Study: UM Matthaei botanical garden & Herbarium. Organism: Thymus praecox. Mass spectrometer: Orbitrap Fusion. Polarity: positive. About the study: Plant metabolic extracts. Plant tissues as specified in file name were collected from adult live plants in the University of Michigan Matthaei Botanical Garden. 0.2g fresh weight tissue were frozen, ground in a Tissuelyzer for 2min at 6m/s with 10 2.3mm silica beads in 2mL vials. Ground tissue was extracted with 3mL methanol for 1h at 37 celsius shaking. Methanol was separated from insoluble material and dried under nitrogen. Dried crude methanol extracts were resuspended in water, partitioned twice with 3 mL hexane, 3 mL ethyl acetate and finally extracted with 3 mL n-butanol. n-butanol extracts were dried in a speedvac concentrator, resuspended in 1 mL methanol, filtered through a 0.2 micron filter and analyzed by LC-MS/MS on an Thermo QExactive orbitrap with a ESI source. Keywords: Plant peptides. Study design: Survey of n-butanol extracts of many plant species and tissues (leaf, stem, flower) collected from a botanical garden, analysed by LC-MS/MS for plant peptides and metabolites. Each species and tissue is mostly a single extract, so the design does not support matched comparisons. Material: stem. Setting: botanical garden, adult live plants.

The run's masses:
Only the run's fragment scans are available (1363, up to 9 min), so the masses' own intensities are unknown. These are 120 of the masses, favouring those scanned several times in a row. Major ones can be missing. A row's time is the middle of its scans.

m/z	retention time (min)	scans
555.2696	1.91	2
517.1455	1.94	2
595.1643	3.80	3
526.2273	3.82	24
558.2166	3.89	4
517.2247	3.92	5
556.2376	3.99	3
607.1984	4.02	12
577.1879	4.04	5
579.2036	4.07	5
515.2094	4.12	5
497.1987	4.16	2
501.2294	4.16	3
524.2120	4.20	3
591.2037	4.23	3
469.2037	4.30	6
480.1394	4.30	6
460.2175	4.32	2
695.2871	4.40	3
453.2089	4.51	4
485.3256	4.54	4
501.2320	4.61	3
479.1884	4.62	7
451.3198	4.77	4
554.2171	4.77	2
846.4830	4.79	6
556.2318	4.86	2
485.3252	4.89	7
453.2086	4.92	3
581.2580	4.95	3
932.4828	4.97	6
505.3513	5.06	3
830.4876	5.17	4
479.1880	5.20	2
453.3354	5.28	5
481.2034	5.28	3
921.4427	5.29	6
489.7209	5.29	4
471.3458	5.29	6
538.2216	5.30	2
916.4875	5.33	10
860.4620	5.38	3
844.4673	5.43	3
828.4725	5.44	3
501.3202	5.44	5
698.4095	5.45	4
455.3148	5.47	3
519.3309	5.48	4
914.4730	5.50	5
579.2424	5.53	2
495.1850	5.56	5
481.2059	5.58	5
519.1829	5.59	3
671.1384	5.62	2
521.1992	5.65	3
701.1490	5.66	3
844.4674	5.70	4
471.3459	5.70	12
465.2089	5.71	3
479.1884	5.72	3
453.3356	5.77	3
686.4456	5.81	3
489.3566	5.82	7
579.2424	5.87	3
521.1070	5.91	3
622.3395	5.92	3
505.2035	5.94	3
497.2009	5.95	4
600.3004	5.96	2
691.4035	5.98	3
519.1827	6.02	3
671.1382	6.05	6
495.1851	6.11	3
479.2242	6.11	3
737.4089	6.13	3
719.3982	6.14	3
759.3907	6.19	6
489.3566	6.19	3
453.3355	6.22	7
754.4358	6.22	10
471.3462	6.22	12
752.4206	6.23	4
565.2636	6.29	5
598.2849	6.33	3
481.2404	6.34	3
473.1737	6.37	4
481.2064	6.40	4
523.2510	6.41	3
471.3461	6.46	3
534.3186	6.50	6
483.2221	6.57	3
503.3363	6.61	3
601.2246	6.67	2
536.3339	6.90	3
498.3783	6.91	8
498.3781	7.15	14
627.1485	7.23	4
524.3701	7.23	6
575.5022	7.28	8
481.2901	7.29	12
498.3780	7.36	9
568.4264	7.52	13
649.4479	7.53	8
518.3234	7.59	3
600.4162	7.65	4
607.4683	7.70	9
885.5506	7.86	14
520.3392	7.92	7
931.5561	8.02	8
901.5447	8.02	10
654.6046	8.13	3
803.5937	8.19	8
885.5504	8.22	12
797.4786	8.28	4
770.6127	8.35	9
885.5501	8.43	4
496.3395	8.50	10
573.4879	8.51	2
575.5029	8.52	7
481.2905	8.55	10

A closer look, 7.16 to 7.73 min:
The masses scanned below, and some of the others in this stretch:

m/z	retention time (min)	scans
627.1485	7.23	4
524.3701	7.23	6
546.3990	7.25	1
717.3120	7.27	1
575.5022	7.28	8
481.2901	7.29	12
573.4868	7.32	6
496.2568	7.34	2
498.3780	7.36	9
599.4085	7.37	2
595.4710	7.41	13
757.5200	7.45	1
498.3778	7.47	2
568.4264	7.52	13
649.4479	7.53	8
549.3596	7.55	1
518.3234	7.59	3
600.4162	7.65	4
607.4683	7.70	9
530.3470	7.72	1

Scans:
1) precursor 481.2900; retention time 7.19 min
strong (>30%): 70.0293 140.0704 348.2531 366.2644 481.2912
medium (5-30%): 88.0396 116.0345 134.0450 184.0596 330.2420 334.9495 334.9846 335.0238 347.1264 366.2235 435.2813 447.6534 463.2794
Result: Likely formula C25H40N2O7 ([M+H]+, ion C25H41N2O7+). Class: Carboxylic acids and derivatives.
Peak assignments: 70.0293 C3H4NO+; 88.0396 C3H6NO2+; 116.0345 C4H6NO3+; 134.0450 C4H8NO4+; 140.0704 C7H10NO2+; 184.0596 C8H10NO4+; 330.2420 C21H32NO2+; 348.2531 C21H34NO3+; 366.2644 C21H36NO4+; 463.2794 C25H39N2O6+ (loss of H2O); 481.2912 C25H41N2O7+ precursor

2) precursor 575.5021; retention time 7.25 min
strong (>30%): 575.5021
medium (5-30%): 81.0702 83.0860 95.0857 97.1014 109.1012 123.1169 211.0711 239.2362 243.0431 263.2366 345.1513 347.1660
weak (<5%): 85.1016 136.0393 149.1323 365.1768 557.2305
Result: Ion formula probably C37H67O4+. This scan alone may not settle the call.
Peak assignments: 81.0702 C6H9+; 83.0860 C6H11+; 85.1016 C6H13+; 95.0857 C7H11+; 97.1014 C7H13+; 109.1012 C8H13+; 123.1169 C9H15+; 149.1323 C11H17+; 239.2362 C16H31O+; 263.2366 C18H31O+; 575.5021 C37H67O4+ precursor

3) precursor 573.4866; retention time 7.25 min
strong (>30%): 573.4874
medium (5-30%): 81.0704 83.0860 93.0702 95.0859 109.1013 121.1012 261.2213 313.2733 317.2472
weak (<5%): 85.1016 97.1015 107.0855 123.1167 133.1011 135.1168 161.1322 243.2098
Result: Ion formula probably C37H65O4+.
Peak assignments: 81.0704 C6H9+; 83.0860 C6H11+; 85.1016 C6H13+; 93.0702 C7H9+; 95.0859 C7H11+; 97.1015 C7H13+; 107.0855 C8H11+; 109.1013 C8H13+; 121.1012 C9H13+; 123.1167 C9H15+; 133.1011 C10H13+; 135.1168 C10H15+; 161.1322 C12H17+; 243.2098 C18H27+; 261.2213 C18H29O+; 313.2733 C19H37O3+; 317.2472 C21H33O2+; 573.4874 C37H65O4+ precursor

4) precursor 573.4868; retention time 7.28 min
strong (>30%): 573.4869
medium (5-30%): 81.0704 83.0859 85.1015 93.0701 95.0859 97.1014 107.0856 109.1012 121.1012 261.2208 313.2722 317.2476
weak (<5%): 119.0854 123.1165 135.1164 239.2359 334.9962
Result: Ion formula probably C37H65O4+.
Peak assignments: 81.0704 C6H9+; 83.0859 C6H11+; 85.1015 C6H13+; 93.0701 C7H9+; 95.0859 C7H11+; 97.1014 C7H13+; 107.0856 C8H11+; 109.1012 C8H13+; 119.0854 C9H11+; 121.1012 C9H13+; 123.1165 C9H15+; 135.1164 C10H15+; 239.2359 C16H31O+; 261.2208 C18H29O+; 313.2722 C19H37O3+; 317.2476 C21H33O2+; 573.4869 C37H65O4+ precursor

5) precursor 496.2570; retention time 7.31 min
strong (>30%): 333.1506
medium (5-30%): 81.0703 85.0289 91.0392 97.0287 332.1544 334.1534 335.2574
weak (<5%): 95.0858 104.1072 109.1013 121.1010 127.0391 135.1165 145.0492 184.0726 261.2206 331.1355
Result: Fragments with one fitting formula: 97.0287 C5H5O2+, 91.0392 C3H7O3+, 85.0289 C4H5O2+, 81.0703 C6H9+. No formula scored well. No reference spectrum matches.

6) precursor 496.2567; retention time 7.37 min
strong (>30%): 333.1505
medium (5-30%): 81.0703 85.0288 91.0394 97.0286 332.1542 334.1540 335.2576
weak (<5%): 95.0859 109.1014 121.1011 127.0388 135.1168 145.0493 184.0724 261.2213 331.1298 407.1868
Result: Fragments with one fitting formula: 97.0286 C5H5O2+, 91.0394 C3H7O3+, 85.0288 C4H5O2+, 81.0703 C6H9+. No formula scored well. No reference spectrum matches.

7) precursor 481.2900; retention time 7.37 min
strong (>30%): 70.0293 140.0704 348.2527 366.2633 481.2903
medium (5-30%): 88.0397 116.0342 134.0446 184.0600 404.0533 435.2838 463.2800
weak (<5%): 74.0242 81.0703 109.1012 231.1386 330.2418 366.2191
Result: Likely formula C25H40N2O7 ([M+H]+, ion C25H41N2O7+).
Peak assignments: 70.0293 C3H4NO+; 74.0242 C2H4NO2+; 88.0397 C3H6NO2+; 116.0342 C4H6NO3+; 134.0446 C4H8NO4+; 140.0704 C7H10NO2+; 184.0600 C8H10NO4+; 330.2418 C21H32NO2+; 348.2527 C21H34NO3+; 366.2633 C21H36NO4+; 435.2838 C24H39N2O5+ (loss of CH2O2); 463.2800 C25H39N2O6+ (loss of H2O); 481.2903 C25H41N2O7+ precursor

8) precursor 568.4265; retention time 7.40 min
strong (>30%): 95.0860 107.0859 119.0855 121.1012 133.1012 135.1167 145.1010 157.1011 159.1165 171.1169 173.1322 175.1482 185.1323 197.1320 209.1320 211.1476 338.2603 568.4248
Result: Fragments with one fitting formula: 173.1322 C13H17+, 171.1169 C13H15+, 159.1165 C12H15+, 157.1011 C12H13+, 145.1010 C11H13+, 135.1167 C10H15+, 133.1012 C10H13+, 121.1012 C9H13+, 119.0855 C9H11+, 107.0859 C8H11+, 95.0860 C7H11+. Candidate ion formulas, none certain: C38H54N3O+, score 0.14. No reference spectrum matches.

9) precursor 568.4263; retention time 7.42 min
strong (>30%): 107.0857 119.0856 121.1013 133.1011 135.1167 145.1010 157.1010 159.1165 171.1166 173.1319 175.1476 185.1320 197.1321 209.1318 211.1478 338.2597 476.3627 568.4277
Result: Fragments with one fitting formula: 173.1319 C13H17+, 171.1166 C13H15+, 159.1165 C12H15+, 157.1010 C12H13+, 145.1010 C11H13+, 135.1167 C10H15+, 133.1011 C10H13+, 121.1013 C9H13+, 119.0856 C9H11+, 107.0857 C8H11+. Candidate ion formulas, none certain: C38H54N3O+, score 0.15. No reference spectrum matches.

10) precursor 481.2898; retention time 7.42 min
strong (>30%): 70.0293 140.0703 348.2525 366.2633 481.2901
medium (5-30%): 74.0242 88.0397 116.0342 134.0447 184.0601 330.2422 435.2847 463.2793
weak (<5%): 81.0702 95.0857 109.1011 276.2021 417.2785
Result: Likely formula C25H40N2O7 ([M+H]+, ion C25H41N2O7+). Class: Carboxylic acids and derivatives.
Peak assignments: 70.0293 C3H4NO+; 74.0242 C2H4NO2+; 88.0397 C3H6NO2+; 116.0342 C4H6NO3+; 134.0447 C4H8NO4+; 140.0703 C7H10NO2+; 184.0601 C8H10NO4+; 330.2422 C21H32NO2+; 348.2525 C21H34NO3+; 366.2633 C21H36NO4+; 435.2847 C24H39N2O5+ (loss of CH2O2); 463.2793 C25H39N2O6+ (loss of H2O); 481.2901 C25H41N2O7+ precursor

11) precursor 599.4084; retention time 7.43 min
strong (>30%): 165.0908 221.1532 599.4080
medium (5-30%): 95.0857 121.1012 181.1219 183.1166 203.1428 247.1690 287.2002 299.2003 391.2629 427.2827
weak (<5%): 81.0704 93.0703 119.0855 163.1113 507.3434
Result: Ion formula probably C40H55O4+.
Peak assignments: 81.0704 C6H9+; 93.0703 C7H9+; 95.0857 C7H11+; 119.0855 C9H11+; 121.1012 C9H13+; 163.1113 C11H15O+; 165.0908 C10H13O2+; 181.1219 C11H17O2+; 183.1166 C14H15+; 203.1428 C14H19O+; 221.1532 C14H21O2+; 247.1690 C16H23O2+; 287.2002 C19H27O2+; 299.2003 C20H27O2+; 391.2629 C27H35O2+; 427.2827 C27H39O4+; 599.4080 C40H55O4+ precursor

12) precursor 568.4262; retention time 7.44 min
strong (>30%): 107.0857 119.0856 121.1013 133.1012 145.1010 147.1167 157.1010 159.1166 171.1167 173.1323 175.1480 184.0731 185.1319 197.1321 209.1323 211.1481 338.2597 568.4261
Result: Fragments with one fitting formula: 173.1323 C13H17+, 171.1167 C13H15+, 159.1166 C12H15+, 157.1010 C12H13+, 147.1167 C11H15+, 145.1010 C11H13+, 133.1012 C10H13+, 121.1013 C9H13+, 119.0856 C9H11+, 107.0857 C8H11+. No formula scored well. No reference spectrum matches.

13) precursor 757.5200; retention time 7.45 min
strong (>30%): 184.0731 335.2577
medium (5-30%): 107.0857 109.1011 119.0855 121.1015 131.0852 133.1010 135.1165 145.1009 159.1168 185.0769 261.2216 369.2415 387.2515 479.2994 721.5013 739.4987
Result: Fragments with one fitting formula: 159.1168 C12H15+, 145.1009 C11H13+, 135.1165 C10H15+, 133.1010 C10H13+, 131.0852 C10H11+, 121.1015 C9H13+, 119.0855 C9H11+, 109.1011 C8H13+, 107.0857 C8H11+. No formula scored well. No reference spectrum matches.

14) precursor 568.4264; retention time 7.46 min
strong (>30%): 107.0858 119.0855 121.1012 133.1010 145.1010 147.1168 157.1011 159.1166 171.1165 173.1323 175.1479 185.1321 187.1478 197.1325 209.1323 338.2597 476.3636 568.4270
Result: Fragments with one fitting formula: 173.1323 C13H17+, 171.1165 C13H15+, 159.1166 C12H15+, 157.1011 C12H13+, 147.1168 C11H15+, 145.1010 C11H13+, 133.1010 C10H13+, 121.1012 C9H13+, 119.0855 C9H11+, 107.0858 C8H11+. Candidate ion formulas, none certain: C38H54N3O+, score 0.16. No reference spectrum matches.

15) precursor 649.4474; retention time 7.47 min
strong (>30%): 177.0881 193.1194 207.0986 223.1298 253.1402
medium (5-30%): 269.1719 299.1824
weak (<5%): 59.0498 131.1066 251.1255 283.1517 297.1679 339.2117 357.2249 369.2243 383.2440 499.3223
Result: Ion formula probably C39H62NaO6+. Another ion of the same compound would help confirm this.
Peak assignments: 177.0881 C9H14NaO2+; 193.1194 C10H18NaO2+; 207.0986 C10H16NaO3+; 223.1298 C11H20NaO3+; 253.1402 C12H22NaO4+; 269.1719 C13H26NaO4+; 283.1517 C13H24NaO5+; 299.1824 C14H28NaO5+

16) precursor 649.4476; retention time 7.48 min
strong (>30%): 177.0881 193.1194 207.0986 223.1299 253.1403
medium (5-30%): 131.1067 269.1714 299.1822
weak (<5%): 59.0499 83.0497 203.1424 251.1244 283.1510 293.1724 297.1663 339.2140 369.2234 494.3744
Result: Ion formula probably C39H62NaO6+. Another ion of the same compound would help confirm this.
Peak assignments: 131.1067 C7H15O2+; 177.0881 C9H14NaO2+; 193.1194 C10H18NaO2+; 207.0986 C10H16NaO3+; 223.1299 C11H20NaO3+; 253.1403 C12H22NaO4+; 269.1714 C13H26NaO4+; 283.1510 C13H24NaO5+; 299.1822 C14H28NaO5+; 369.2234 C18H34NaO6+

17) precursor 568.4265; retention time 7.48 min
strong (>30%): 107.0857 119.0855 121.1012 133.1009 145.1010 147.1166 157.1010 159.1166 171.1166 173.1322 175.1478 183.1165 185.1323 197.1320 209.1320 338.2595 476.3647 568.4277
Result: Fragments with one fitting formula: 173.1322 C13H17+, 171.1166 C13H15+, 159.1166 C12H15+, 157.1010 C12H13+, 147.1166 C11H15+, 145.1010 C11H13+, 133.1009 C10H13+, 121.1012 C9H13+, 119.0855 C9H11+, 107.0857 C8H11+. Candidate ion formulas, none certain: C38H54N3O+, score 0.16. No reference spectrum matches.

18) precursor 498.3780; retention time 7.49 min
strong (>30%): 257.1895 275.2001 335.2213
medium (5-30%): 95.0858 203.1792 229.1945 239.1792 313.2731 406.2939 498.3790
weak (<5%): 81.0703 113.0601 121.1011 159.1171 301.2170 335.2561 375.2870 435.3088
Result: Ion formula probably C28H52NO6+. Another ion of the same compound would help confirm this. Much of the strong signal is not assigned to this ion.

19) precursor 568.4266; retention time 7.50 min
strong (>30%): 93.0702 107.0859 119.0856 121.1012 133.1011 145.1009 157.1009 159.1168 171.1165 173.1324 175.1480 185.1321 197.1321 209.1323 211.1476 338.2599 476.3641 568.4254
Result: Fragments with one fitting formula: 173.1324 C13H17+, 171.1165 C13H15+, 159.1168 C12H15+, 157.1009 C12H13+, 145.1009 C11H13+, 133.1011 C10H13+, 121.1012 C9H13+, 119.0856 C9H11+, 107.0859 C8H11+, 93.0702 C7H9+. Candidate ion formulas, none certain: C38H54N3O+, score 0.14. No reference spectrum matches.

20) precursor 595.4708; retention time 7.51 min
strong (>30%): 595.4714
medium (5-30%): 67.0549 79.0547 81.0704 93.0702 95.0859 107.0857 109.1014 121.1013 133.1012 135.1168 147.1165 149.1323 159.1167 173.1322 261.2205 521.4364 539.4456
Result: Ion formula C39H63O4+; adduct and structure open. Class: Glycerolipids.
Peak assignments: 67.0549 C5H7+; 79.0547 C6H7+; 81.0704 C6H9+; 93.0702 C7H9+; 95.0859 C7H11+; 107.0857 C8H11+; 109.1014 C8H13+; 121.1013 C9H13+; 133.1012 C10H13+; 135.1168 C10H15+; 147.1165 C11H15+; 149.1323 C11H17+; 159.1167 C12H15+; 173.1322 C13H17+; 261.2205 C18H29O+; 521.4364 C36H57O2+ (loss of C3H6O2); 539.4456 C36H59O3+ (loss of C3H4O); 595.4714 C39H63O4+ precursor

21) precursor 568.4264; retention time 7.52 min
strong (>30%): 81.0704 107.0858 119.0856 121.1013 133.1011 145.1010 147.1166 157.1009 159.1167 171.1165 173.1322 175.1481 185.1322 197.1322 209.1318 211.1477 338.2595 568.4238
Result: Fragments with one fitting formula: 173.1322 C13H17+, 171.1165 C13H15+, 159.1167 C12H15+, 157.1009 C12H13+, 147.1166 C11H15+, 145.1010 C11H13+, 133.1011 C10H13+, 121.1013 C9H13+, 119.0856 C9H11+, 107.0858 C8H11+, 81.0704 C6H9+. Candidate ion formulas, none certain: C38H54N3O+, score 0.16. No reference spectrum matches.

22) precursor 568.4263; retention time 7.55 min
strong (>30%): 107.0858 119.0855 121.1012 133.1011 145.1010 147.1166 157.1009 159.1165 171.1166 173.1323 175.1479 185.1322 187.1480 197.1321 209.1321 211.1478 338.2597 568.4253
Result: Fragments with one fitting formula: 173.1323 C13H17+, 171.1166 C13H15+, 159.1165 C12H15+, 157.1009 C12H13+, 147.1166 C11H15+, 145.1010 C11H13+, 133.1011 C10H13+, 121.1012 C9H13+, 119.0855 C9H11+, 107.0858 C8H11+. Candidate ion formulas, none certain: C38H54N3O+, score 0.15. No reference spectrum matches.

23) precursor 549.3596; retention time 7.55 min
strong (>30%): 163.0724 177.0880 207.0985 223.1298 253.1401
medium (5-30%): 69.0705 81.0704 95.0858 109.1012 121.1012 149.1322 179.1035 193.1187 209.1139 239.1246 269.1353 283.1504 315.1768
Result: Fragments with one fitting formula: 149.1322 C11H17+, 121.1012 C9H13+, 109.1012 C8H13+, 95.0858 C7H11+, 81.0704 C6H9+, 69.0705 C5H9+. No formula scored well. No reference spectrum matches.

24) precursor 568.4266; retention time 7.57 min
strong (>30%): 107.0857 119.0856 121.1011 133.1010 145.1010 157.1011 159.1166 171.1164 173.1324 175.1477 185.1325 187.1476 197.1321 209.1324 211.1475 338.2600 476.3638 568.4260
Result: Fragments with one fitting formula: 173.1324 C13H17+, 171.1164 C13H15+, 159.1166 C12H15+, 157.1011 C12H13+, 145.1010 C11H13+, 133.1010 C10H13+, 121.1011 C9H13+, 119.0856 C9H11+, 107.0857 C8H11+. Candidate ion formulas, none certain: C38H54N3O+, score 0.14. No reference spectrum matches.

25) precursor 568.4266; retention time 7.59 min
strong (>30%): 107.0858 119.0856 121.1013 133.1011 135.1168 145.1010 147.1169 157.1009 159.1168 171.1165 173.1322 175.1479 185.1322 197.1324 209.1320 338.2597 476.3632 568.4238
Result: Fragments with one fitting formula: 173.1322 C13H17+, 171.1165 C13H15+, 159.1168 C12H15+, 157.1009 C12H13+, 147.1169 C11H15+, 145.1010 C11H13+, 135.1168 C10H15+, 133.1011 C10H13+, 121.1013 C9H13+, 119.0856 C9H11+, 107.0858 C8H11+. Candidate ion formulas, none certain: C38H54N3O+, score 0.15. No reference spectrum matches.

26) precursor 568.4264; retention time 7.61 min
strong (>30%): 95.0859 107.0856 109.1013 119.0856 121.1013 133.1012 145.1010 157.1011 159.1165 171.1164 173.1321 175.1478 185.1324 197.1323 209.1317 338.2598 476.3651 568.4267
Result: Fragments with one fitting formula: 173.1321 C13H17+, 171.1164 C13H15+, 159.1165 C12H15+, 157.1011 C12H13+, 145.1010 C11H13+, 133.1012 C10H13+, 121.1013 C9H13+, 119.0856 C9H11+, 109.1013 C8H13+, 107.0856 C8H11+, 95.0859 C7H11+. Candidate ion formulas, none certain: C38H54N3O+, score 0.14. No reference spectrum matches.

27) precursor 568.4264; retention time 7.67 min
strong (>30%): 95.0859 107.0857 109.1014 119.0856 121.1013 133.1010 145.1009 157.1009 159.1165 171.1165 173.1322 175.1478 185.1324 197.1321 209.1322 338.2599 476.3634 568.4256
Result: Fragments with one fitting formula: 173.1322 C13H17+, 171.1165 C13H15+, 159.1165 C12H15+, 157.1009 C12H13+, 145.1009 C11H13+, 133.1010 C10H13+, 121.1013 C9H13+, 119.0856 C9H11+, 109.1014 C8H13+, 107.0857 C8H11+, 95.0859 C7H11+. Candidate ion formulas, none certain: C38H54N3O+, score 0.15. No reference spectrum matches.

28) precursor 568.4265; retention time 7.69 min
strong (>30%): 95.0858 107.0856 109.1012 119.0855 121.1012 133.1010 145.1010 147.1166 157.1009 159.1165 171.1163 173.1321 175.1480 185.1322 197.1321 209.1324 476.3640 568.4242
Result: Fragments with one fitting formula: 173.1321 C13H17+, 171.1163 C13H15+, 159.1165 C12H15+, 157.1009 C12H13+, 147.1166 C11H15+, 145.1010 C11H13+, 133.1010 C10H13+, 121.1012 C9H13+, 119.0855 C9H11+, 109.1012 C8H13+, 107.0856 C8H11+, 95.0858 C7H11+. Candidate ion formulas, none certain: C38H54N3O+, score 0.16. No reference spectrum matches.

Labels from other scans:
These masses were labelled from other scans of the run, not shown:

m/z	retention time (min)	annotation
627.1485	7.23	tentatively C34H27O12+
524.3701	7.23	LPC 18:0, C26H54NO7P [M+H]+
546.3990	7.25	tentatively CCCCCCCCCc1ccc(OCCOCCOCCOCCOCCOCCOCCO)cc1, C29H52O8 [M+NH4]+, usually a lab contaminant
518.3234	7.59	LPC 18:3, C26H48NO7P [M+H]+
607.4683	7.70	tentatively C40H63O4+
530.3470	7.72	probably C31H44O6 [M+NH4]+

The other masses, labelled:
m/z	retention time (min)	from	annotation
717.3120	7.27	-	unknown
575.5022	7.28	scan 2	tentatively C37H67O4+
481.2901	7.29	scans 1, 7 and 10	probably C25H40N2O7 [M+H]+
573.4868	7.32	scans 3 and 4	tentatively C37H65O4+
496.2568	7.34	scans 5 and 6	unknown
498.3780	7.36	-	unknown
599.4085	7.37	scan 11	tentatively C40H55O4+
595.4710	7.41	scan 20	C39H63O4+
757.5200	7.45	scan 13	unknown
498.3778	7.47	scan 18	tentatively C28H52NO6+ (the spectrum may be mixed)
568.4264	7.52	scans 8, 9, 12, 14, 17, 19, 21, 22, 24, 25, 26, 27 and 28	unknown
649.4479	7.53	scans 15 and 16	tentatively C39H62NaO6+
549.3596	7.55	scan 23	unknown
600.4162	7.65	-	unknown